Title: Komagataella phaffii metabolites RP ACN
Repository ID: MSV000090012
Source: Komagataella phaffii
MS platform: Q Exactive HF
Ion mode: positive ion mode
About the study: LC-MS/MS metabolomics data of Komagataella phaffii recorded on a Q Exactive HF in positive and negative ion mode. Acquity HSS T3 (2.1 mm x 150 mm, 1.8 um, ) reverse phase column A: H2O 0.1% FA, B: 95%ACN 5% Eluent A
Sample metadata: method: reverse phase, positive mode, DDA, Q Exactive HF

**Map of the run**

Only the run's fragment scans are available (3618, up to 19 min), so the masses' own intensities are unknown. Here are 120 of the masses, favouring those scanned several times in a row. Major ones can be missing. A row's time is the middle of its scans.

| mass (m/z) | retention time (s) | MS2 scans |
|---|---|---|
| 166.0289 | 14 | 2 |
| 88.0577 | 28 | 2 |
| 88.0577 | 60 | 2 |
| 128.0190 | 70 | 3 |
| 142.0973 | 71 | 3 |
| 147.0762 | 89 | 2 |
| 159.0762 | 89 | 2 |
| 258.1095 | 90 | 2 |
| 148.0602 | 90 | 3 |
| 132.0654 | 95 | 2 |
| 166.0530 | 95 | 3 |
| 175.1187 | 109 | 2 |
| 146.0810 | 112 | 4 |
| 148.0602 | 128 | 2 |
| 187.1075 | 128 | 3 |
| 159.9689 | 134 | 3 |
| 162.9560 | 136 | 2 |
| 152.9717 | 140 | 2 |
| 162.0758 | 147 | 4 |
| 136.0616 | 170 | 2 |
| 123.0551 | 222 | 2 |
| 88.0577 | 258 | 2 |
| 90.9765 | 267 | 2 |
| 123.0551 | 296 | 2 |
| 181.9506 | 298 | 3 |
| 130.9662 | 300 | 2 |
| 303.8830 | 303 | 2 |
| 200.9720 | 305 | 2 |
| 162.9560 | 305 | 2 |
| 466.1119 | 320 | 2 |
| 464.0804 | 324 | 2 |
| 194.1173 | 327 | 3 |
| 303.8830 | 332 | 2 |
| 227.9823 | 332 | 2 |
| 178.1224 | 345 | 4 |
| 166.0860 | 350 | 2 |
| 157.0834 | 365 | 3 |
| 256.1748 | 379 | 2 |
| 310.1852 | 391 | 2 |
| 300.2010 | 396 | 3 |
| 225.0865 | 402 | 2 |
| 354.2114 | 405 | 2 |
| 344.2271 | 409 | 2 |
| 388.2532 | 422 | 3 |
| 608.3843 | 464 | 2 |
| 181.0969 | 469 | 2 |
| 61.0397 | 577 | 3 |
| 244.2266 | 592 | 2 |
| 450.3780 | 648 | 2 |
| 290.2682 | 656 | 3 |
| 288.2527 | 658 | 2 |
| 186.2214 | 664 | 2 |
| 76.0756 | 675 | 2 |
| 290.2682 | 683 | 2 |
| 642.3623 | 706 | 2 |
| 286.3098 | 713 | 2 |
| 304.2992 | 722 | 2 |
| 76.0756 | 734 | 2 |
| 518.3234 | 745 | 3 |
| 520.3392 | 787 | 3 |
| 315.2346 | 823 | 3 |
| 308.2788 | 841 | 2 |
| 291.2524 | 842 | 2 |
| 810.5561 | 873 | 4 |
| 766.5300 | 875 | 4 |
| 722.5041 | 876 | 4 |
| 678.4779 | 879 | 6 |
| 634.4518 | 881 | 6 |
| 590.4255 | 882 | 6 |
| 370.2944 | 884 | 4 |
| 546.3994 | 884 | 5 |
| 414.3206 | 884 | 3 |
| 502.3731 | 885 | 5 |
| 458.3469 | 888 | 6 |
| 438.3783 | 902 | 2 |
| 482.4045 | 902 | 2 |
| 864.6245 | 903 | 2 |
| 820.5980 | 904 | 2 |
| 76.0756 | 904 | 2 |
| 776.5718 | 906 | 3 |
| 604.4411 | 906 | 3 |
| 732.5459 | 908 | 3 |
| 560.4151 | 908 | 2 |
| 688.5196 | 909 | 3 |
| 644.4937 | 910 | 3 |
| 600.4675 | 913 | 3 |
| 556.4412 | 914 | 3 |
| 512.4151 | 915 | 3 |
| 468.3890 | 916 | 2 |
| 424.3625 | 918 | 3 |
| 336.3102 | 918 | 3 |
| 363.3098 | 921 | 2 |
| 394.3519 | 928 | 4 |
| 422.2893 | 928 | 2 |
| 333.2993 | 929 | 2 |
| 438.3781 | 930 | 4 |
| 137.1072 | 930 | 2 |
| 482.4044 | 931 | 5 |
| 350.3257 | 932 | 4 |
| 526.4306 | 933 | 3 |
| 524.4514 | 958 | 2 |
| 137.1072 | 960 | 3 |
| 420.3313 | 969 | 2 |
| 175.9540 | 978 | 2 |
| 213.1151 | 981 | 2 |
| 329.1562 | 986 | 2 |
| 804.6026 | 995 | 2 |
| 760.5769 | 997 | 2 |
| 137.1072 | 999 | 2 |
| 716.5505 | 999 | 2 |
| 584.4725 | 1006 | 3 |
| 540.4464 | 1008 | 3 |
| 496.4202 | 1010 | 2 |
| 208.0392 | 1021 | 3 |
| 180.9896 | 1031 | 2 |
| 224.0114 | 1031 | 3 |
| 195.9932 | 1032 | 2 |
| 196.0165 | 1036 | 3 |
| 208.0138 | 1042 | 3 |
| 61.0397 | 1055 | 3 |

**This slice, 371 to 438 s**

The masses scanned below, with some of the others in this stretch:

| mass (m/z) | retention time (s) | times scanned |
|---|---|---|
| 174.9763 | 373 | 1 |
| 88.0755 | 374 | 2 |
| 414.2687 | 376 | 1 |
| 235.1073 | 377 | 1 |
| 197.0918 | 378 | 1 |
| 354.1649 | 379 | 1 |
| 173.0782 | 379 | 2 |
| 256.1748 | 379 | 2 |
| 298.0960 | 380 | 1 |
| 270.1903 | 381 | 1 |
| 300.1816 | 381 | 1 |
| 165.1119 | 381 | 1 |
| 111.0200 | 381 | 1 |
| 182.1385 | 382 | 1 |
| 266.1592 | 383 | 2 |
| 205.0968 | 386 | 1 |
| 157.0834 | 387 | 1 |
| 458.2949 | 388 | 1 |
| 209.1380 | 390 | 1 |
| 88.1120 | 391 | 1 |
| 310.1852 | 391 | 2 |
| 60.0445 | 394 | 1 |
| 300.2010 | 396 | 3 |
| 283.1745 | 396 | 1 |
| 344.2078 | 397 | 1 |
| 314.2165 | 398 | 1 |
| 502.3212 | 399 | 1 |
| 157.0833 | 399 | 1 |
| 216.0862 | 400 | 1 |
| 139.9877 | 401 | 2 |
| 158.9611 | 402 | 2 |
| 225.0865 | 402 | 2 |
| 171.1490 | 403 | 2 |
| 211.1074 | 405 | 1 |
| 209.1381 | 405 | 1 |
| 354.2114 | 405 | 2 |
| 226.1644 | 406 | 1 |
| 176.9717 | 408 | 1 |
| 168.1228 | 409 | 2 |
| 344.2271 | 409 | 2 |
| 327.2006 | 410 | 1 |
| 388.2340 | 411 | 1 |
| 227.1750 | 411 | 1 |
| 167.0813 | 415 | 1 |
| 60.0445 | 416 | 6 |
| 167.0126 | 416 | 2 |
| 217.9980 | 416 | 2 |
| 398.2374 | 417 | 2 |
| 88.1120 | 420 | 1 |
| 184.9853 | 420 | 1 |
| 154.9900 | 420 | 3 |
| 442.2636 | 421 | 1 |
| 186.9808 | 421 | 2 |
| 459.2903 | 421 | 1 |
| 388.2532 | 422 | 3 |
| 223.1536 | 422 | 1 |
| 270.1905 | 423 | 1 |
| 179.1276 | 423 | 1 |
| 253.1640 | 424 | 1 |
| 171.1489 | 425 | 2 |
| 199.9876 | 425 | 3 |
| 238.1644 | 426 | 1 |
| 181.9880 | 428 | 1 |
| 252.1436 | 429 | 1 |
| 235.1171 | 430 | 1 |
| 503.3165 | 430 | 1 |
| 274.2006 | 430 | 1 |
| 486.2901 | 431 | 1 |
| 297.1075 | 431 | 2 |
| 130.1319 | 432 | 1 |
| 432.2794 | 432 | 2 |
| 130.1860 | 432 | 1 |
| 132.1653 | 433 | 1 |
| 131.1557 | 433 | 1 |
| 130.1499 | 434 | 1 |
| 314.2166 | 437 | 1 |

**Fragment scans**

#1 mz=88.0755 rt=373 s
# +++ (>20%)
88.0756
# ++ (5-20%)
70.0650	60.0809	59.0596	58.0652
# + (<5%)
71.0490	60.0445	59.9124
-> Ion C4H10NO+, likely [M+H]+ of C4H9NO; structure open.
Structure candidates for C4H9NO [M+H]+, most likely first: 0.14 Butyramide, CCCC(N)=O; 0.06 Isobutyramide, CC(C)C(N)=O; 0.05 Morpholine, C1COCCN1; 0.04 3-ethylaziridin-2-ol, CCC1NC1O; 0.71 not listed
Annotated peaks: 58.0652 = C3H8N+; 60.0445 = C2H6NO+; 60.0809 = C3H10N+; 70.0650 = C4H8N+; 71.0490 = C4H7O+; 88.0756 = C4H10NO+ precursor

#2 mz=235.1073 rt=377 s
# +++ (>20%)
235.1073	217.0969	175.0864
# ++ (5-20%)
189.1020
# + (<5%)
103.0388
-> Ion C12H15N2O3+, likely [M+H]+ of C12H14N2O3; structure open.
Annotated peaks: 103.0388 = C4H7O3+; 175.0864 = C10H11N2O+; 189.1020 = C11H13N2O+; 217.0969 = C12H13N2O2+; 235.1073 = C12H15N2O3+ precursor

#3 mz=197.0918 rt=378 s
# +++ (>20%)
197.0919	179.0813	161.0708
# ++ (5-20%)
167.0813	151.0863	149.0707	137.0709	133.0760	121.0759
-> Ion formula C9H13N2O3+; adduct and structure open.
Annotated peaks: 121.0759 = C7H9N2+; 133.0760 = C8H9N2+; 137.0709 = C7H9N2O+; 149.0707 = C8H9N2O+; 151.0863 = C8H11N2O+; 161.0708 = C9H9N2O+; 167.0813 = C8H11N2O2+; 179.0813 = C9H11N2O2+; 197.0919 = C9H13N2O3+ precursor

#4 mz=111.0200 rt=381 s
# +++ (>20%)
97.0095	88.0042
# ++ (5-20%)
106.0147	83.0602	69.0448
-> Not annotated.

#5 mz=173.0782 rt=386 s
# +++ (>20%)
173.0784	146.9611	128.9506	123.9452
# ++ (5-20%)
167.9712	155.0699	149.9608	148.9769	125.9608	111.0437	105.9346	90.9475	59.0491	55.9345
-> Small ions: 59.0491 C3H7O+.

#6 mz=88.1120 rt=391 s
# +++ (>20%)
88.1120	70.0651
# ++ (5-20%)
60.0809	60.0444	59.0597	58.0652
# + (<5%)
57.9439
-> Ion C5H14N+, likely [M+H]+ of C5H13N; structure open.

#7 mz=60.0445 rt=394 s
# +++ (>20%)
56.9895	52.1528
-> Ion formula C2H6NO+; adduct and structure open. Possibly formed in the source. Much of the strong signal is not assigned to this ion.

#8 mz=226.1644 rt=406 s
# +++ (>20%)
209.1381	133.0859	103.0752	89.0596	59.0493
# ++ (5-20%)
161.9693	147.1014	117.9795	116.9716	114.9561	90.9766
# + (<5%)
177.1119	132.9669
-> [M+NH4]+ of C9H20O5, probably COCCOCCOCCOCCO. Class: Organooxygen compounds.
Structure candidates for C9H20O5 [M+NH4]+, most likely first: 0.78 COCCOCCOCCOCCO; 0.22 not listed
Annotated peaks: 59.0493 = C3H7O+; 89.0596 = C4H9O2+; 103.0752 = C5H11O2+ (*CCOCCOC); 133.0859 = C6H13O3+; 147.1014 = C7H15O3+ (*CCOCCOCCOC); 177.1119 = C8H17O4+; 209.1381 = C9H21O5+

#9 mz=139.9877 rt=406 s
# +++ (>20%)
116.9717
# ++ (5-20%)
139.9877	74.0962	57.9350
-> Likely inorganic or metal-containing ion.

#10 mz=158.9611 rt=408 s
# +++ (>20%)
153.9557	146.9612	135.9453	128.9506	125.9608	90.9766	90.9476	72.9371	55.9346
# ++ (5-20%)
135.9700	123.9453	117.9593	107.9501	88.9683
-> Likely inorganic or metal-containing ion.

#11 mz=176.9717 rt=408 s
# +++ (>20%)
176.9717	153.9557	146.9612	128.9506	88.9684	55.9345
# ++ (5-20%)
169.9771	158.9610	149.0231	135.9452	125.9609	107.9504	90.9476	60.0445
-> Likely inorganic or metal-containing ion.

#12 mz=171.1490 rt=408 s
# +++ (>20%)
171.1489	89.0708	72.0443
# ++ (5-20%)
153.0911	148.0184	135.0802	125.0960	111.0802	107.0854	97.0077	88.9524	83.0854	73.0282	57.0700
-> Ion C9H19N2O+, likely [M+H]+ of C9H18N2O; structure open.
Structure candidates for C9H18N2O [M+H]+, most likely first: 0.32 3-Cyclohexyl-1,1-dimethylurea, CN(C)C(=O)NC1CCCCC1; 0.68 not listed
Annotated peaks: 57.0700 = C4H9+; 72.0443 = C3H6NO+; 83.0854 = C6H11+; 89.0708 = C3H9N2O+; 107.0854 = C8H11+; 111.0802 = C7H11O+; 125.0960 = C8H13O+; 171.1489 = C9H19N2O+ precursor

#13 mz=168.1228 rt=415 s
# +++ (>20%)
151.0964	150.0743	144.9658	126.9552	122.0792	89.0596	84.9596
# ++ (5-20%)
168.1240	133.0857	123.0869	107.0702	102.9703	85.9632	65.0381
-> [M+NH4]+ of C6H14O4; best candidate, uncertain: Triethylene glycol, OCCOCCOCCO.

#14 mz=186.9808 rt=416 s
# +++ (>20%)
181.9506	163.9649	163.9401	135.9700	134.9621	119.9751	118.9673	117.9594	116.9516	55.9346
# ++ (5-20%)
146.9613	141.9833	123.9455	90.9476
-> Likely inorganic or metal-containing ion.

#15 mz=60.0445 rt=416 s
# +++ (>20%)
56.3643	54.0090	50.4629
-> Ion formula C2H6NO+; adduct and structure open. Possibly formed in the source. Much of the strong signal is not assigned to this ion.

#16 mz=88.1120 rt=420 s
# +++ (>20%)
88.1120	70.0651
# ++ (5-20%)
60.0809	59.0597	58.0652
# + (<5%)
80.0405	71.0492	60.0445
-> Ion C5H14N+, likely [M+H]+ of C5H13N; structure open.

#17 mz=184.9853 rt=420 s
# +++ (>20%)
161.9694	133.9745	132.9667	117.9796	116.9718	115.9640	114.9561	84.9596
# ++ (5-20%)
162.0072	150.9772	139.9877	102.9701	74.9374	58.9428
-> Likely inorganic or metal-containing ion.

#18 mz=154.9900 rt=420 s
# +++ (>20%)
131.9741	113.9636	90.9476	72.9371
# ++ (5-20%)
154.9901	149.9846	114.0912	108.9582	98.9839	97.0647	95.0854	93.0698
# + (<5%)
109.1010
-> Likely inorganic or metal-containing ion.

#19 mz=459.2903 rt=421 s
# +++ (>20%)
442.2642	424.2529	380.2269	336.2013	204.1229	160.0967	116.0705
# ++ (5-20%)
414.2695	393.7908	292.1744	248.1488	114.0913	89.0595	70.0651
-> Ion formula probably C19H43N2O10+. Another ion of the same compound would help confirm this.
Annotated peaks: 70.0651 = C4H8N+; 89.0595 = C4H9O2+; 114.0913 = C6H12NO+; 116.0705 = C5H10NO2+; 160.0967 = C7H14NO3+; 204.1229 = C9H18NO4+; 248.1488 = C11H22NO5+; 380.2269 = C17H34NO8+; 414.2695 = C18H40NO9+; 424.2529 = C19H38NO9+; 442.2642 = C19H40NO10+

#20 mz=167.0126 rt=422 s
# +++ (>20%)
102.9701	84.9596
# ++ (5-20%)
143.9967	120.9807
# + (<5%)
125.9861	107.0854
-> Likely inorganic or metal-containing ion.

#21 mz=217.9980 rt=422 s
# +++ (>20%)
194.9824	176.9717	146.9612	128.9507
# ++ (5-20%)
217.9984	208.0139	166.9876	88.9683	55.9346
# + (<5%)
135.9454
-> Likely inorganic or metal-containing ion.

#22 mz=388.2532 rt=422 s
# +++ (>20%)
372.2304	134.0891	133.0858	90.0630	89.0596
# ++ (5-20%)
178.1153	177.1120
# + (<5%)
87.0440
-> [M+NH4]+ of C16H34O9, probably Octaethylene glycol, OCCOCCOCCOCCOCCOCCOCCOCCO. Class: Organooxygen compounds.
Structure candidates for C16H34O9 [M+NH4]+, most likely first: 0.79 Octaethylene glycol, OCCOCCOCCOCCOCCOCCOCCOCCO; 0.21 not listed
Annotated peaks: 87.0440 = C4H7O2+; 89.0596 = C4H9O2+ (*CCOCCO); 133.0858 = C6H13O3+ (*CCOCCOCCO); 177.1120 = C8H17O4+ (*CCOCCOCCOCCO)

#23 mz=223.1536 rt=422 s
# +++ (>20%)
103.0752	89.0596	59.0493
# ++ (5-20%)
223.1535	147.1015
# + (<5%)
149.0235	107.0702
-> [M+H]+ of C10H22O5; probably Tetraglyme, COCCOCCOCCOCCOC or a near isomer.
Structure candidates for C10H22O5 [M+H]+, most likely first: 0.39 Tetraglyme, COCCOCCOCCOCCOC; 0.04 CC(O)COC(C)COCCOCCO (in silico); 0.57 not listed
Annotated peaks: 59.0493 = C3H7O+; 89.0596 = C4H9O2+; 103.0752 = C5H11O2+; 107.0702 = C4H11O3+; 147.1015 = C7H15O3+; 223.1535 = C10H23O5+ precursor

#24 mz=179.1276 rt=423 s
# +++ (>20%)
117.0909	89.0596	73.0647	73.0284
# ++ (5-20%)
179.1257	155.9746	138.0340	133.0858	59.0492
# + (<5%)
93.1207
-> [M+H]+ of C8H18O4; best candidate, uncertain: 2-[2-(2-Ethoxyethoxy)ethoxy]ethanol, CCOCCOCCOCCO. Class: Organooxygen compounds.
Structure candidates for C8H18O4 [M+H]+, most likely first: 0.60 2-[2-(2-Ethoxyethoxy)ethoxy]ethanol, CCOCCOCCOCCO; 0.40 not listed
Annotated peaks: 59.0492 = C3H7O+; 73.0284 = C3H5O2+; 73.0647 = C4H9O+; 89.0596 = C4H9O2+; 117.0909 = C6H13O2+; 133.0858 = C6H13O3+; 179.1257 = C8H19O4+ precursor

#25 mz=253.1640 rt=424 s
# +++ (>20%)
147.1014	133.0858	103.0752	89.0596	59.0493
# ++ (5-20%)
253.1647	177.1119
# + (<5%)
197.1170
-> [M+H]+ of 2,5,8,11,14-Pentaoxahexadecan-16-ol (C11H24O6); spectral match. COCCOCCOCCOCCOCCO. Compound class: Organic oxygen compounds / Organooxygen compounds.
Annotated peaks: 59.0493 = C3H7O+; 89.0596 = C4H9O2+; 103.0752 = C5H11O2+ (*CCOCCOC); 133.0858 = C6H13O3+; 147.1014 = C7H15O3+ (*CCOCCOCCOC); 177.1119 = C8H17O4+; 253.1647 = C11H25O6+ precursor

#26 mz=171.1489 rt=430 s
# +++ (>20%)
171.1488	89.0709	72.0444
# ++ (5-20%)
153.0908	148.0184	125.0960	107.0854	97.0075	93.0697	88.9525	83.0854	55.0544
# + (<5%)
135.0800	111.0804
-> Ion C9H19N2O+, likely [M+H]+ of C9H18N2O; structure open.
Structure candidates for C9H18N2O [M+H]+, most likely first: 0.32 3-Cyclohexyl-1,1-dimethylurea, CN(C)C(=O)NC1CCCCC1; 0.68 not listed
Annotated peaks: 55.0544 = C4H7+; 72.0444 = C3H6NO+; 83.0854 = C6H11+; 89.0709 = C3H9N2O+; 93.0697 = C7H9+; 107.0854 = C8H11+; 111.0804 = C7H11O+; 125.0960 = C8H13O+; 171.1488 = C9H19N2O+ precursor

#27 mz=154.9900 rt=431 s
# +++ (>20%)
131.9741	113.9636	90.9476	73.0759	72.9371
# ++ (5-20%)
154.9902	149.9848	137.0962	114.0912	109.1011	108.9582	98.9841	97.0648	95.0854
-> Likely inorganic or metal-containing ion.

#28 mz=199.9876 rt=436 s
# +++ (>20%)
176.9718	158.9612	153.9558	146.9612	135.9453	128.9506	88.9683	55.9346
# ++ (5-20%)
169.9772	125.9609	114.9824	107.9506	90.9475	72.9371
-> Likely inorganic or metal-containing ion.

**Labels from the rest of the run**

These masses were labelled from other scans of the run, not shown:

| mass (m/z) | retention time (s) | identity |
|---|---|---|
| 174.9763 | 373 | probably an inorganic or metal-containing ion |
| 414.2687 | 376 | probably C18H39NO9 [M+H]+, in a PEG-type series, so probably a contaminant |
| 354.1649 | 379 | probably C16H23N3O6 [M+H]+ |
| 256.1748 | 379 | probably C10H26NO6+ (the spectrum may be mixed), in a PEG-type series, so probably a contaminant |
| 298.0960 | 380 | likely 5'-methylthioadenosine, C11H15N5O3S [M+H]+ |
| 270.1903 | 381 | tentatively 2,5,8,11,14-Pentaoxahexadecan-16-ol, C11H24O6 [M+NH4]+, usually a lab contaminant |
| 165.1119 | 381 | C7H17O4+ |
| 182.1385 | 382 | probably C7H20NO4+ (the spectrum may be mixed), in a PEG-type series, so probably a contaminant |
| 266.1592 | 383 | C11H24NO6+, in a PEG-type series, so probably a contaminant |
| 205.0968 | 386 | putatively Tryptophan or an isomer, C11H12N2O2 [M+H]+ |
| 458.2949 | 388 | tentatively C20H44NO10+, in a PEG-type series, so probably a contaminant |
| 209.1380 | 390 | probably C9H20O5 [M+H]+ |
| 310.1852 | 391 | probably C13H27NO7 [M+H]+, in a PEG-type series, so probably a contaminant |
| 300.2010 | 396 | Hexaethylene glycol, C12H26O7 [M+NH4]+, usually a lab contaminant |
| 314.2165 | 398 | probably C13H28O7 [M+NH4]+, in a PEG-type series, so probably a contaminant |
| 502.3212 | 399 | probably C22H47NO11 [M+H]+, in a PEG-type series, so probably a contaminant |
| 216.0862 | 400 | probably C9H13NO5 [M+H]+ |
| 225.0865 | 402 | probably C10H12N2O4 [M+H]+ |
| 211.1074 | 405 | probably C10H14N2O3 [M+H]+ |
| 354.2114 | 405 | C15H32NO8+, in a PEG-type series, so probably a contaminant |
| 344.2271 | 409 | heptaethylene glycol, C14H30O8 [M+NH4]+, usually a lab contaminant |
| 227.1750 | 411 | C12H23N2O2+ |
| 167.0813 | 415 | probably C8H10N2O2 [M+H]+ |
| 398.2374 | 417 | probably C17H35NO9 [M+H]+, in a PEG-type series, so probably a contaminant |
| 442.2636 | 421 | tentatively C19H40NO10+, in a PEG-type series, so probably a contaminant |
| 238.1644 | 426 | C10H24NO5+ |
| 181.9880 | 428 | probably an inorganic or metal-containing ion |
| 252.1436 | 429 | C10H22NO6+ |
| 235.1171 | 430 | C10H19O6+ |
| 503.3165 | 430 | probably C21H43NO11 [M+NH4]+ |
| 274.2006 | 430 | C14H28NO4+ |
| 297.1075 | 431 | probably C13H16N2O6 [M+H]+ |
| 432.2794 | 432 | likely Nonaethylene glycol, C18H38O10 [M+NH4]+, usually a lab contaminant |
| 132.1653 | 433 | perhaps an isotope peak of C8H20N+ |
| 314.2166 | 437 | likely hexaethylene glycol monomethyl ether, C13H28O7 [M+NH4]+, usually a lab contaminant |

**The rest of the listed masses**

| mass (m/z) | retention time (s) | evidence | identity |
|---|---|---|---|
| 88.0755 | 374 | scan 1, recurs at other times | probably C4H9NO [M+H]+ (perhaps background, or a peak's tail) |
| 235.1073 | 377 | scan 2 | probably C12H14N2O3 [M+H]+ |
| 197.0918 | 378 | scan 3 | C9H13N2O3+ |
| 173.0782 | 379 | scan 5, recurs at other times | unassigned (perhaps background, or a peak's tail) |
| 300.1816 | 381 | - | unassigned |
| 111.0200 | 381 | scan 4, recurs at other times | unassigned (perhaps background, or a peak's tail) |
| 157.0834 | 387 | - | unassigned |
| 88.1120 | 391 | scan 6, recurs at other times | probably C5H13N [M+H]+ (perhaps background, or a peak's tail) |
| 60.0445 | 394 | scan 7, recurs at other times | probably C2H6NO+ (the spectrum may be mixed) (perhaps background, or a peak's tail) |
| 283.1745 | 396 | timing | probably [M+H]+ of the molecule that gives 300.2010 (Hexaethylene glycol), usually a lab contaminant |
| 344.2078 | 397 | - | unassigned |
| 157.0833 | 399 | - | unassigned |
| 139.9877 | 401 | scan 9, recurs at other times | probably an inorganic or metal-containing ion (perhaps background, or a peak's tail) |
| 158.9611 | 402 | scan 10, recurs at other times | probably an inorganic or metal-containing ion (perhaps background, or a peak's tail) |
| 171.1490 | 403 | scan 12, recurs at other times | probably C9H18N2O [M+H]+ (perhaps background, or a peak's tail) |
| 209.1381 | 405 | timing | probably [M+H]+ of the molecule that gives 226.1644 (likely COCCOCCOCCOCCO), usually a lab contaminant |
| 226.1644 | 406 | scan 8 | likely COCCOCCOCCOCCO, C9H20O5 [M+NH4]+, usually a lab contaminant |
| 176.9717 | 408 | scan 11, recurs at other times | probably an inorganic or metal-containing ion (perhaps background, or a peak's tail) |
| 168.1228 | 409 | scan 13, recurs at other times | tentatively Triethylene glycol, C6H14O4 [M+NH4]+, usually a lab contaminant (perhaps background, or a peak's tail) |
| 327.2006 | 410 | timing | probably [M+H]+ of the molecule that gives 344.2271 (heptaethylene glycol), usually a lab contaminant |
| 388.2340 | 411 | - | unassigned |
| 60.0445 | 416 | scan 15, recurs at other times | probably C2H6NO+ (the spectrum may be mixed) (perhaps background, or a peak's tail) |
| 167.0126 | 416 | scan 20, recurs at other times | probably an inorganic or metal-containing ion (perhaps background, or a peak's tail) |
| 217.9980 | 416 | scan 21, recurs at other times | probably an inorganic or metal-containing ion (perhaps background, or a peak's tail) |
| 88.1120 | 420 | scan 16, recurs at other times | probably C5H13N [M+H]+ (perhaps background, or a peak's tail) |
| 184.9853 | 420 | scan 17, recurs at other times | probably an inorganic or metal-containing ion (perhaps background, or a peak's tail) |
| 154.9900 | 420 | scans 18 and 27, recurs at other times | probably an inorganic or metal-containing ion (perhaps background, or a peak's tail) |
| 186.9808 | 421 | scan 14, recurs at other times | probably an inorganic or metal-containing ion (perhaps background, or a peak's tail) |
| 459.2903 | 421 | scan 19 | tentatively C19H43N2O10+ |
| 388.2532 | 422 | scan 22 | likely Octaethylene glycol, C16H34O9 [M+NH4]+, usually a lab contaminant |
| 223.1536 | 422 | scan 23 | likely Tetraglyme or an isomer, C10H22O5 [M+H]+, usually a lab contaminant |
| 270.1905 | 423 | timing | probably [M+NH4]+ of the molecule that gives 253.1640 (putatively 2,5,8,11,14-Pentaoxahexadecan-16-ol), usually a lab contaminant |
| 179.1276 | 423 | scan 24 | tentatively 2-[2-(2-Ethoxyethoxy)ethoxy]ethanol, C8H18O4 [M+H]+, usually a lab contaminant |
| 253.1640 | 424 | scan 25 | putatively 2,5,8,11,14-Pentaoxahexadecan-16-ol, C11H24O6 [M+H]+, usually a lab contaminant |
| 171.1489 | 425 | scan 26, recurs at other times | probably C9H18N2O [M+H]+ (perhaps background, or a peak's tail) |
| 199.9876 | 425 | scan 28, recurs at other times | probably an inorganic or metal-containing ion (perhaps background, or a peak's tail) |
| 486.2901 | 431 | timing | probably [M+H]+ of the molecule that gives 503.3165 (C21H43NO11) |
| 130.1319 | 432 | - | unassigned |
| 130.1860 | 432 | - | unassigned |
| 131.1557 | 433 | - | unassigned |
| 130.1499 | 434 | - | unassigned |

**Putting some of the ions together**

- At 396 s, 2 masses probably come from one molecule, Hexaethylene glycol (C12H26O7), usually a lab contaminant: 300.2010 [M+NH4]+ and 283.1745 [M+H]+.
- At 406 s, 2 masses probably come from one molecule, likely COCCOCCOCCOCCO (C9H20O5), usually a lab contaminant: 226.1644 [M+NH4]+ and 209.1381 [M+H]+.
- At 409 s, 2 masses probably come from one molecule, heptaethylene glycol (C14H30O8), usually a lab contaminant: 344.2271 [M+NH4]+ and 327.2006 [M+H]+.
- At 424 s, 2 masses probably come from one molecule, putatively 2,5,8,11,14-Pentaoxahexadecan-16-ol (C11H24O6), usually a lab contaminant: 253.1640 [M+H]+ and 270.1905 [M+NH4]+.
- At 430 s, 2 masses probably come from one molecule, C21H43NO11: 503.3165 [M+NH4]+ and 486.2901 [M+H]+.